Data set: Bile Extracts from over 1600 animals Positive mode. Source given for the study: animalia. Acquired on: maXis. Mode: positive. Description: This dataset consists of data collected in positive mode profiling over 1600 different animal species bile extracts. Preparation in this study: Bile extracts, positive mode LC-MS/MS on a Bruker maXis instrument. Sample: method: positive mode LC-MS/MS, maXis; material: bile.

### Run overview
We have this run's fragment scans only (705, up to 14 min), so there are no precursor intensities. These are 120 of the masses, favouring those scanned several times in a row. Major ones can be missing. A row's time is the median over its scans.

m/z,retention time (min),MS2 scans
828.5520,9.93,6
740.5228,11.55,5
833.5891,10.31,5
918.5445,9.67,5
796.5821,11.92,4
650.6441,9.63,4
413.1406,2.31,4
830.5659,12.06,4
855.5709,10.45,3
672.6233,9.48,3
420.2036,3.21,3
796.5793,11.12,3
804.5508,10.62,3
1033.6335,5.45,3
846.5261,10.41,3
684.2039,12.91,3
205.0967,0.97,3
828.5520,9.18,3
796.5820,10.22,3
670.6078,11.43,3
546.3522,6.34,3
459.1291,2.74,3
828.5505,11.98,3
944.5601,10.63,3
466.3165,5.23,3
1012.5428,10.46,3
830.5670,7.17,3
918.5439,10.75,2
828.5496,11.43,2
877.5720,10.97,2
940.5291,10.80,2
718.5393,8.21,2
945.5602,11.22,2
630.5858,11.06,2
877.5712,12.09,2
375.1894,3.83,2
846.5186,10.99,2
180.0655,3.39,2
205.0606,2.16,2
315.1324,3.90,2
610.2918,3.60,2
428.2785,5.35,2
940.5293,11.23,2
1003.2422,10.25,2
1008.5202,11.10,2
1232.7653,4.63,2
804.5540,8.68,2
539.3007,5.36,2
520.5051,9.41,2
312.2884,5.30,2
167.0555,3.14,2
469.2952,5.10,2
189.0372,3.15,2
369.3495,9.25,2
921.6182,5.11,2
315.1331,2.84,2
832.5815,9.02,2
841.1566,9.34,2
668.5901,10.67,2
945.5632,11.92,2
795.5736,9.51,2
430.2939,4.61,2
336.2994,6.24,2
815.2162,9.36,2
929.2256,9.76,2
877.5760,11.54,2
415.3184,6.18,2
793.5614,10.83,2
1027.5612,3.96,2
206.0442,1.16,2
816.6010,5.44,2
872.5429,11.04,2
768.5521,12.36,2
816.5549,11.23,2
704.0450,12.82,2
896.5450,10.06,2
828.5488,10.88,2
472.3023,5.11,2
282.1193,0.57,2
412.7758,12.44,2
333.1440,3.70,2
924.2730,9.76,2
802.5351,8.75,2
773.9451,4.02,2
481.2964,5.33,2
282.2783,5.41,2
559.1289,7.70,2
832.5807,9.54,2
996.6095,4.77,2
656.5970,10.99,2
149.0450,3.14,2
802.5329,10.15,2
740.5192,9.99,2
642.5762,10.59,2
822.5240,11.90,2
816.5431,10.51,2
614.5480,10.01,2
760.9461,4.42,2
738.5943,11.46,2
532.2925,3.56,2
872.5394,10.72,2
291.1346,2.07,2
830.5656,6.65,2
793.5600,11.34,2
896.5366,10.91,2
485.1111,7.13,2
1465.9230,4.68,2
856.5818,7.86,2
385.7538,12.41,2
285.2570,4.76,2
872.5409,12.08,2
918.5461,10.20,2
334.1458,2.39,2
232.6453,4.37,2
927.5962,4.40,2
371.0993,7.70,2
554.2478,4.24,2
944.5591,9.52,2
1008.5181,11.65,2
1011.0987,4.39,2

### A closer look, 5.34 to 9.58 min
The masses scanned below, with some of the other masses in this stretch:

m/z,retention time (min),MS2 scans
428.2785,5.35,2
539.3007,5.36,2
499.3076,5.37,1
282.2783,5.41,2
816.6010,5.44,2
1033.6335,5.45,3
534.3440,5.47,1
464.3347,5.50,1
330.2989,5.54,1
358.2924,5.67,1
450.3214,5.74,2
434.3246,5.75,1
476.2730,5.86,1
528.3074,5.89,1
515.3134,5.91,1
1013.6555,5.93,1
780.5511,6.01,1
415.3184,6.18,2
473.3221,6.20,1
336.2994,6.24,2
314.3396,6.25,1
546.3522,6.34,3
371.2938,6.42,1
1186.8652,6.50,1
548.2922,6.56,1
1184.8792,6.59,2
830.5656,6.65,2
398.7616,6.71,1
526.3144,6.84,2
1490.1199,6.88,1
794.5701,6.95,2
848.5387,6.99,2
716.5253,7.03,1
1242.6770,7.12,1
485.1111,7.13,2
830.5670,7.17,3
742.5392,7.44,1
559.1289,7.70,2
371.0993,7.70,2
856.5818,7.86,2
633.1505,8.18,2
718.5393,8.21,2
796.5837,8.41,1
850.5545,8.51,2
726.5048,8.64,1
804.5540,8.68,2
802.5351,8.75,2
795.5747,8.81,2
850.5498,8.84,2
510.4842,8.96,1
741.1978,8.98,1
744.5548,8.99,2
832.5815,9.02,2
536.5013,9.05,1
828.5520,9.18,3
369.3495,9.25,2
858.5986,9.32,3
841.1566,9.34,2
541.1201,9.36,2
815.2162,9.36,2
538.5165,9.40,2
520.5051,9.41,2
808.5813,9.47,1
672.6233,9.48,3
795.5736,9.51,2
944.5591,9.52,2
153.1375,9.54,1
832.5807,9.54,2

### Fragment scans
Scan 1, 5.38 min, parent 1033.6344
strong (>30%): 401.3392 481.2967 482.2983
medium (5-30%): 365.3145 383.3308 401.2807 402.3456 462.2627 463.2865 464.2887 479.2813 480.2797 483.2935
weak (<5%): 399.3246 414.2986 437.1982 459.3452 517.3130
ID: Assigned ions: 459.3452 C29H47O4+, 401.3392 C27H45O2+, 401.2807 C29H37O+. Best ion formula, uncertain: C54H97O14S2+. Confidence 0.83.

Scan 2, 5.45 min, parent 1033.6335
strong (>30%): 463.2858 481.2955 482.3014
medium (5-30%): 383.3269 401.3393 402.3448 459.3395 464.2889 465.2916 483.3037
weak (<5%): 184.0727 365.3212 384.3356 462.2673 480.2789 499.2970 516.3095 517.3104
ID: Assigned product ions: 401.3393 C27H45O2+, 383.3269 C27H43O+. Best ion formula, uncertain: C54H97O14S2+. Confidence 0.83. Class: Steroids and steroid derivatives.

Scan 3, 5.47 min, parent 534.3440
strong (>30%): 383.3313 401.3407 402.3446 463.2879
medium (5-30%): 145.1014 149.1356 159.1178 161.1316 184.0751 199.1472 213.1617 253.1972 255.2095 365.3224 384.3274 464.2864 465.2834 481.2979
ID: Assigned product ions: 464.2864 C26H42NO4S+, 463.2879 C27H43O4S+, 401.3407 C24H49O2S+, 383.3313 C24H47OS+, 365.3224 C24H45S+, 213.1617 C16H21+. Composition C27H52NO7S+; not identified further. Confidence 0.98. Class: Steroids and steroid derivatives.

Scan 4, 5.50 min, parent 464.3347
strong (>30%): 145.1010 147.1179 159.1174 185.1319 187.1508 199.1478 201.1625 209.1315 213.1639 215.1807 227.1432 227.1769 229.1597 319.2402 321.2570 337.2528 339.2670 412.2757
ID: Fragments: 339.2670 C24H35O+, 215.1807 C16H23+, 213.1639 C16H21+, 159.1174 C12H15+. C27H45NO5, [M+H]+: CC(CCC(=O)N(C)CC(=O)O)C1CCC2C3C(O)CC4CC(O)CCC4(C)C3CCC12C or an isomer (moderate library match). The isomer CC(CCC(=O)NCCC(=O)O)C1CCC2C3CCC4CC(O)CCC4(C)C3CC(O)C12C fits about as well.

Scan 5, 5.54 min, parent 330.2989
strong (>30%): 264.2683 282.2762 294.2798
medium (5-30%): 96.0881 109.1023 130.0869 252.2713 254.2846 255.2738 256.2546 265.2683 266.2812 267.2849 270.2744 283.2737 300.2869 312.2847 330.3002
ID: Fragments: 300.2869 C18H38NO2+, 294.2798 C19H36NO+, 282.2762 C18H36NO+, 264.2683 C18H34N+, 254.2846 C17H36N+, 130.0869 C6H12NO2+. Composition C19H40NO3+; not identified further. Confidence 0.98.

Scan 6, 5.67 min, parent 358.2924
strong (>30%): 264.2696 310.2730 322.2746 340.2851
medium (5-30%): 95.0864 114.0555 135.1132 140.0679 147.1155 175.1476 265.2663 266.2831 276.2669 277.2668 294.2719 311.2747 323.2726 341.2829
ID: Assigned product ions: 310.2730 C19H36NO2+, 264.2696 C18H34N+. Composition C20H40NO4+; not identified further. Confidence 0.97.

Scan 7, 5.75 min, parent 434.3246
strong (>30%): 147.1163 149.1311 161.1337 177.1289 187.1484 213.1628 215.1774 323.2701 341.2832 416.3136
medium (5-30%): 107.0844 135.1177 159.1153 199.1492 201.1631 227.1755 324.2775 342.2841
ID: Composition C26H44NO4+; not identified further. Another ion of the same compound would help confirm this. Confidence 0.98.

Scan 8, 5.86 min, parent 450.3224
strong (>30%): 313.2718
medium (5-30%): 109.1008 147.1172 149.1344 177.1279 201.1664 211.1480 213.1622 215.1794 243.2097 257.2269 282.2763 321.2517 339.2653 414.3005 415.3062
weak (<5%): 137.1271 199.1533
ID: Assigned product ions: 414.3005 C26H40NO3+, 313.2718 C19H37O3+, 282.2763 C18H36NO+. Tentatively glycodeoxycholic acid, CC(CCC(=O)NCC(=O)O)C1CCC2C3CCC4CC(O)CCC4(C)C3CC(O)C12C (C26H43NO5, [M+H]+). Confidence 0.56. Class: Steroids and steroid derivatives.
Ranked candidates for C26H43NO5 [M+H]+:
glycodeoxycholic acid, CC(CCC(=O)NCC(=O)O)C1CCC2C3CCC4CC(O)CCC4(C)C3CC(O)C12C (56%)
Glycoursodeoxycholic acid, CC(CCC(=O)NCC(=O)O)C1CCC2C3C(O)CC4CC(O)CCC4(C)C3CCC12C (6%)
not listed (38%)

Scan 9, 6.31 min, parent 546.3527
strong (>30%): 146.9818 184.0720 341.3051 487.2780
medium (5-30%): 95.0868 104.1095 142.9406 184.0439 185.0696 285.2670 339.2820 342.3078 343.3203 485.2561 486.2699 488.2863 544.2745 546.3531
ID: Fragment formulas: 487.2780 C23H45NaO7P+, 343.3203 C21H43O3+, 341.3051 C21H41O3+, 95.0868 C7H11+. Probably LPC 18:0, C26H54NO7P, as [M+Na]+. Confidence 0.75.

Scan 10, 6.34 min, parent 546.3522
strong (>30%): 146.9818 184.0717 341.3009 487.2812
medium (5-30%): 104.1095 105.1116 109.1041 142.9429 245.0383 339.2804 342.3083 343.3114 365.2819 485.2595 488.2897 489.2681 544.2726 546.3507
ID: Probably LPC 18:0, C26H54NO7P, as [M+Na]+. Confidence 0.74.

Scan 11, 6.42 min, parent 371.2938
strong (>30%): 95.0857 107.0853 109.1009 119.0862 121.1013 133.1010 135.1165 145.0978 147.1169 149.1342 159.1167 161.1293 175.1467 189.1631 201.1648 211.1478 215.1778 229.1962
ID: Fragment formulas: 215.1778 C16H23+, 201.1648 C15H21+, 175.1467 C13H19+, 159.1167 C12H15+, 135.1165 C10H15+, 133.1010 C10H13+. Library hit: O(C)C(=O)CCC(C)C1CCC2C3C(O)CC4CC(O)CCC4(C)C3CCC12C; C25H42O4; [M+H-2H2O]+.

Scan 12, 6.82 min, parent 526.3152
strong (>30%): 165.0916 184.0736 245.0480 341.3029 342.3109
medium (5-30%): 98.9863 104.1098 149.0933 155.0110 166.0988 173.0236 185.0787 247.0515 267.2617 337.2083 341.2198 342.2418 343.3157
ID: A weak lead: LPS 18:0, C24H48NO9P, [M+H]+. A better scan would help confirm this. Confidence 0.54.

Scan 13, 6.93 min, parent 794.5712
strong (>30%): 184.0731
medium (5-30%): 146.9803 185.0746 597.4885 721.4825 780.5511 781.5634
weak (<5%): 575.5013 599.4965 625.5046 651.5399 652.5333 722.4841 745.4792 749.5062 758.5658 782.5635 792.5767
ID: Fragment formulas: 780.5511 C44H79NO8P+, 749.5062 C43H74O8P+, 721.4825 C41H70O8P+, 184.0731 C5H15NO4P+. Best ion formula, uncertain: C45H81NO8P+. Confidence 0.52.

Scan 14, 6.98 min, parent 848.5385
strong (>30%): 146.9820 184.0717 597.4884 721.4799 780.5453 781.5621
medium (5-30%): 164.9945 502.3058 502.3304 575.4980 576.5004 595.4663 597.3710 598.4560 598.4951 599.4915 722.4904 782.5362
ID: Best ion formula, uncertain: C45H80NNaO10P+. Another ion of the same compound would help confirm this. Confidence 0.61.

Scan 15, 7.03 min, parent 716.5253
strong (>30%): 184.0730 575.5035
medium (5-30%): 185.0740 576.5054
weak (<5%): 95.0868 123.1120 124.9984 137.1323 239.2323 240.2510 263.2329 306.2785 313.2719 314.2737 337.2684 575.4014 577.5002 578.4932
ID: Best ion formula, uncertain: C39H75NO8P+. A better scan would help confirm this. Confidence 0.82.

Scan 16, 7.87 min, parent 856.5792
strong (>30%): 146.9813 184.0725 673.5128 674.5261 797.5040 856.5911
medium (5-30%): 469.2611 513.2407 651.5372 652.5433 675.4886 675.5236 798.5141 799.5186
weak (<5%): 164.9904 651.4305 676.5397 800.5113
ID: A weak lead: PC 40:6, C48H84NO8P, [M+Na]+. A better scan would help confirm this. Confidence 0.52.

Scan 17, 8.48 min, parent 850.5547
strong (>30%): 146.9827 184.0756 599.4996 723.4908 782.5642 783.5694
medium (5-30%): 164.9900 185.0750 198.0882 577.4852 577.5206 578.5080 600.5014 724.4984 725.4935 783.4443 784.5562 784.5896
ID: Best ion formula, uncertain: C45H82NNaO10P+. Another ion of the same compound would help confirm this. Confidence 0.78.

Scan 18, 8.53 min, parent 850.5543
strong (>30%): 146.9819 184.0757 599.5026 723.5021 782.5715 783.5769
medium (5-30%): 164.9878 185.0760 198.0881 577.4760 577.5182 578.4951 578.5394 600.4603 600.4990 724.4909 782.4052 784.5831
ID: Best ion formula, uncertain: C45H82NNaO10P+. Another ion of the same compound would help confirm this. Confidence 0.76.

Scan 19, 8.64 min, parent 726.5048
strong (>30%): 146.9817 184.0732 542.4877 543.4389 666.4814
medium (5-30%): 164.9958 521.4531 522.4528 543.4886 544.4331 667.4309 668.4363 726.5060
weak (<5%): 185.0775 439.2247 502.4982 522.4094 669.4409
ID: Best ion formula, uncertain: C38H74NNaO8P+. A better scan would help confirm this. Confidence 0.72.

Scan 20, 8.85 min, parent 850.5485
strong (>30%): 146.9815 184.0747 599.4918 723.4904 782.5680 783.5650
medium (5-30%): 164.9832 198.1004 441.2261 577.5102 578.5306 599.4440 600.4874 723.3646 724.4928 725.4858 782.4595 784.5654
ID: Best ion formula, uncertain: C45H82NNaO10P+. Another ion of the same compound would help confirm this. Confidence 0.64.

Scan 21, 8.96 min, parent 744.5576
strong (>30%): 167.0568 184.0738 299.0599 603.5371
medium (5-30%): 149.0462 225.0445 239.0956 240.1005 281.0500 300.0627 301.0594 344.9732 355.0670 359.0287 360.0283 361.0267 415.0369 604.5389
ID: Likely siloxane background ion. Confidence 0.95.

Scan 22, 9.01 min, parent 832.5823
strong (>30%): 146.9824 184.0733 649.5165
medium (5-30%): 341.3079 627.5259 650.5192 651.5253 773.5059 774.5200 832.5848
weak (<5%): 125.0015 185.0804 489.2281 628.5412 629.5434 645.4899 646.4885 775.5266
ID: Assigned product ions: 775.5266 C43H77NaO8P+, 773.5059 C43H75NaO8P+. Best ion formula, uncertain: C46H84NNaO8P+. Confidence 0.61.

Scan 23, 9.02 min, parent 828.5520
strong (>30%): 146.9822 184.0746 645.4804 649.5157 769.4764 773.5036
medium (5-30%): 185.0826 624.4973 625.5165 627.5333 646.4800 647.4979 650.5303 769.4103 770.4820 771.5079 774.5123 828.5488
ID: Best ion formula, uncertain: C46H80NNaO8P+. Confidence 0.53.

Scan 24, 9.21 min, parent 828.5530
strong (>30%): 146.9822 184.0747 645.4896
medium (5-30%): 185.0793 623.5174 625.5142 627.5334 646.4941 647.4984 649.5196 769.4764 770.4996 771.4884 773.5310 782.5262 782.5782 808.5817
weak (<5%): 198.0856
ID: Peaks explained: 771.4884 C45H72O8P+, 769.4764 C45H70O8P+, 627.5334 C41H71O4+. Best ion formula, uncertain: C48H79NO8P+. Confidence 0.76.

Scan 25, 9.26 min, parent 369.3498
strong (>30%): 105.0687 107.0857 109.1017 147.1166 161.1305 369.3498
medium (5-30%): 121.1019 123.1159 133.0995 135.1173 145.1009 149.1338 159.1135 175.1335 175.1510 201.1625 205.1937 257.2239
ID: Fragments: 147.1166 C11H15+, 109.1017 C8H13+, 107.0857 C8H11+, 105.0687 C8H9+. Likely formula C27H48O2 ([M+H-2H2O]+, ion C27H45+). Confidence 0.81. Class: Steroids and steroid derivatives.
Ranked candidates for C27H48O2 [M+H-2H2O]+:
5-beta-cholestan-3-beta,6-beta-diol, CC(C)CCCC(C)C1CCC2C3CC(O)C4CC(O)CCC4(C)C3CCC12C (13%)
CC(C)CCCC(C)C1CCC2C3CCC4CC(O)CC(O)C4(C)C3CCC12C (6%)
5beta-cholestane-3alpha,7alpha-diol, CC(C)CCCC(C)C1CCC2C3C(O)CC4CC(O)CCC4(C)C3CCC12C (5%)
5alpha-Hydroxycholesterol, CC(C)CCCC(C)C1CCC2C3CCC4(O)CC(O)CCC4(C)C3CCC12C (5%)
not listed (71%)

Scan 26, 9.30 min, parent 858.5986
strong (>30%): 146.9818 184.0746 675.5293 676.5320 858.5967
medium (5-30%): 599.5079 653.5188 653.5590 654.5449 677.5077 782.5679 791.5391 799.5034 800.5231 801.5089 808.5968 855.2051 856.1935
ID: Probably PC 40:5, C48H86NO8P, as [M+Na]+. A better scan would help confirm this. Confidence 0.70.

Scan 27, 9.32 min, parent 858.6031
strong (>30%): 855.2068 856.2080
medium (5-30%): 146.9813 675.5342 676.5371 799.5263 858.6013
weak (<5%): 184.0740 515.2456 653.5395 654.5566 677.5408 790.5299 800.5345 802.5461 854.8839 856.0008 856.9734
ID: Best ion formula, uncertain: C48H86NNaO8P+. A better scan would help confirm this. Some main peaks are unassigned, so the spectrum may be mixed.

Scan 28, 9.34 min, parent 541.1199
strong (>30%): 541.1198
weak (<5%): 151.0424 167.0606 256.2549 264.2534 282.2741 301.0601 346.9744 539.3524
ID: Likely siloxane background ion. A better scan would help confirm this. Confidence 0.93.

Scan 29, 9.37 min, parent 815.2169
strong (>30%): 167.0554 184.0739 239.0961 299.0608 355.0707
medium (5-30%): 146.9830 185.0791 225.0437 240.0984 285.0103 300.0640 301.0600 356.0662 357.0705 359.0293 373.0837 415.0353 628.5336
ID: Likely siloxane background ion. A better scan would help confirm this. Confidence 0.93.

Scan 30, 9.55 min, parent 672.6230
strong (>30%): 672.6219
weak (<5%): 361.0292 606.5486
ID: Composition C42H83NNaO3+; not identified further. Another ion of the same compound would help confirm this.

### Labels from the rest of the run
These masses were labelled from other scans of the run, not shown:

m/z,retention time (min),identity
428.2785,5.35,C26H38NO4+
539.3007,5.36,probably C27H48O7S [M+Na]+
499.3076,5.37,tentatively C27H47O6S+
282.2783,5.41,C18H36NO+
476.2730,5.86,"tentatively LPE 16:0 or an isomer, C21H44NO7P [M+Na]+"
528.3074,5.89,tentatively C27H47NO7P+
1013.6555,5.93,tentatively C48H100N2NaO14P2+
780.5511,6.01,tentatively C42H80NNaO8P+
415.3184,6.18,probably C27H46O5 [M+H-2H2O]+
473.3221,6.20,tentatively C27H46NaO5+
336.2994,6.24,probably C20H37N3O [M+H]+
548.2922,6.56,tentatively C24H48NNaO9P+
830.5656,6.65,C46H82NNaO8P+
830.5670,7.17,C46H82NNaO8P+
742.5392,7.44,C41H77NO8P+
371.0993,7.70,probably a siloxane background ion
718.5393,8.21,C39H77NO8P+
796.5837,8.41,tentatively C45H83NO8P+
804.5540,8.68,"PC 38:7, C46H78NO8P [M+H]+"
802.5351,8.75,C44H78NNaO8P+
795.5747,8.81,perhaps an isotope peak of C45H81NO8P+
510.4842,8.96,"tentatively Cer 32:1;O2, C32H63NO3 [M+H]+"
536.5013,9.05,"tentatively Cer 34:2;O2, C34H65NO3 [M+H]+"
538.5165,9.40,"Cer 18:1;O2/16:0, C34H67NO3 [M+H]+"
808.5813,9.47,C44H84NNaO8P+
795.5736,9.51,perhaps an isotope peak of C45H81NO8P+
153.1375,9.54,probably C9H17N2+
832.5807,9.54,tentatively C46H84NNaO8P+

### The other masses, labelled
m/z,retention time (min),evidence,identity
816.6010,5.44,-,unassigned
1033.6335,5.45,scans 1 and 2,tentatively C54H97O14S2+
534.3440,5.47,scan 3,C27H52NO7S+
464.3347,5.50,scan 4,"tentatively CC(CCC(=O)N(C)CC(=O)O)C1CCC2C3C(O)CC4CC(O)CCC4(C)C3CCC12C or an isomer, C27H45NO5 [M+H]+"
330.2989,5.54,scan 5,C19H40NO3+
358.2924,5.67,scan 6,C20H40NO4+
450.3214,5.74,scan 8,"tentatively glycodeoxycholic acid, C26H43NO5 [M+H]+"
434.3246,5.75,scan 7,probably C26H44NO4+
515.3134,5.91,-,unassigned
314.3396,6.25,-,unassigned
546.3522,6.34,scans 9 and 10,"likely LPC 18:0, C26H54NO7P [M+Na]+"
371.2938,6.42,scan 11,"putatively COC(=O)CCC(C)C1CCC2C3C(O)CC4CC(O)CCC4(C)C3CCC12C, C25H42O4 [M+H-2H2O]+"
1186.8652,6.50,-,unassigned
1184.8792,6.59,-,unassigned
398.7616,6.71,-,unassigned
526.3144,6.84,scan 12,"tentatively LPS 18:0, C24H48NO9P [M+H]+"
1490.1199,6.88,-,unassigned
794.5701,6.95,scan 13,tentatively C45H81NO8P+
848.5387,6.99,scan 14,tentatively C45H80NNaO10P+
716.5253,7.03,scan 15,tentatively C39H75NO8P+
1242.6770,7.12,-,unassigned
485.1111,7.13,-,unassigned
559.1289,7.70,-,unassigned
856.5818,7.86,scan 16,"tentatively PC 40:6, C48H84NO8P [M+Na]+"
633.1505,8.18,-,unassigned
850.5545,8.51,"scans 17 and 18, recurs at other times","tentatively C45H82NNaO10P+ (perhaps background, or a peak's tail)"
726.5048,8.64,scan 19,tentatively C38H74NNaO8P+
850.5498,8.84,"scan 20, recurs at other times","tentatively C45H82NNaO10P+ (perhaps background, or a peak's tail)"
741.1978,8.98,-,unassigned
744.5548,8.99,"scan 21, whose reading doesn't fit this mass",unassigned
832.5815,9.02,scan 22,tentatively C46H84NNaO8P+
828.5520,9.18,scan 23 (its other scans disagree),tentatively C46H80NNaO8P+
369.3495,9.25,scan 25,probably C27H48O2 [M+H-2H2O]+
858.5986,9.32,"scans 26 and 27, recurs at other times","likely PC 40:5, C48H86NO8P [M+Na]+ (perhaps background, or a peak's tail)"
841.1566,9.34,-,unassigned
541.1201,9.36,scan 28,probably a siloxane background ion
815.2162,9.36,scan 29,probably a siloxane background ion
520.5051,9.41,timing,probably [M+H-H2O]+ of the molecule that gives 538.5165 (Cer 18:1;O2/16:0)
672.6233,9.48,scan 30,probably C42H83NNaO3+
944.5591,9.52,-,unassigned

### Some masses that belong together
- At 9.40 min, 2 masses probably come from one molecule, Cer 18:1;O2/16:0 (C34H67NO3): 538.5165 [M+H]+ and 520.5051 [M+H-H2O]+.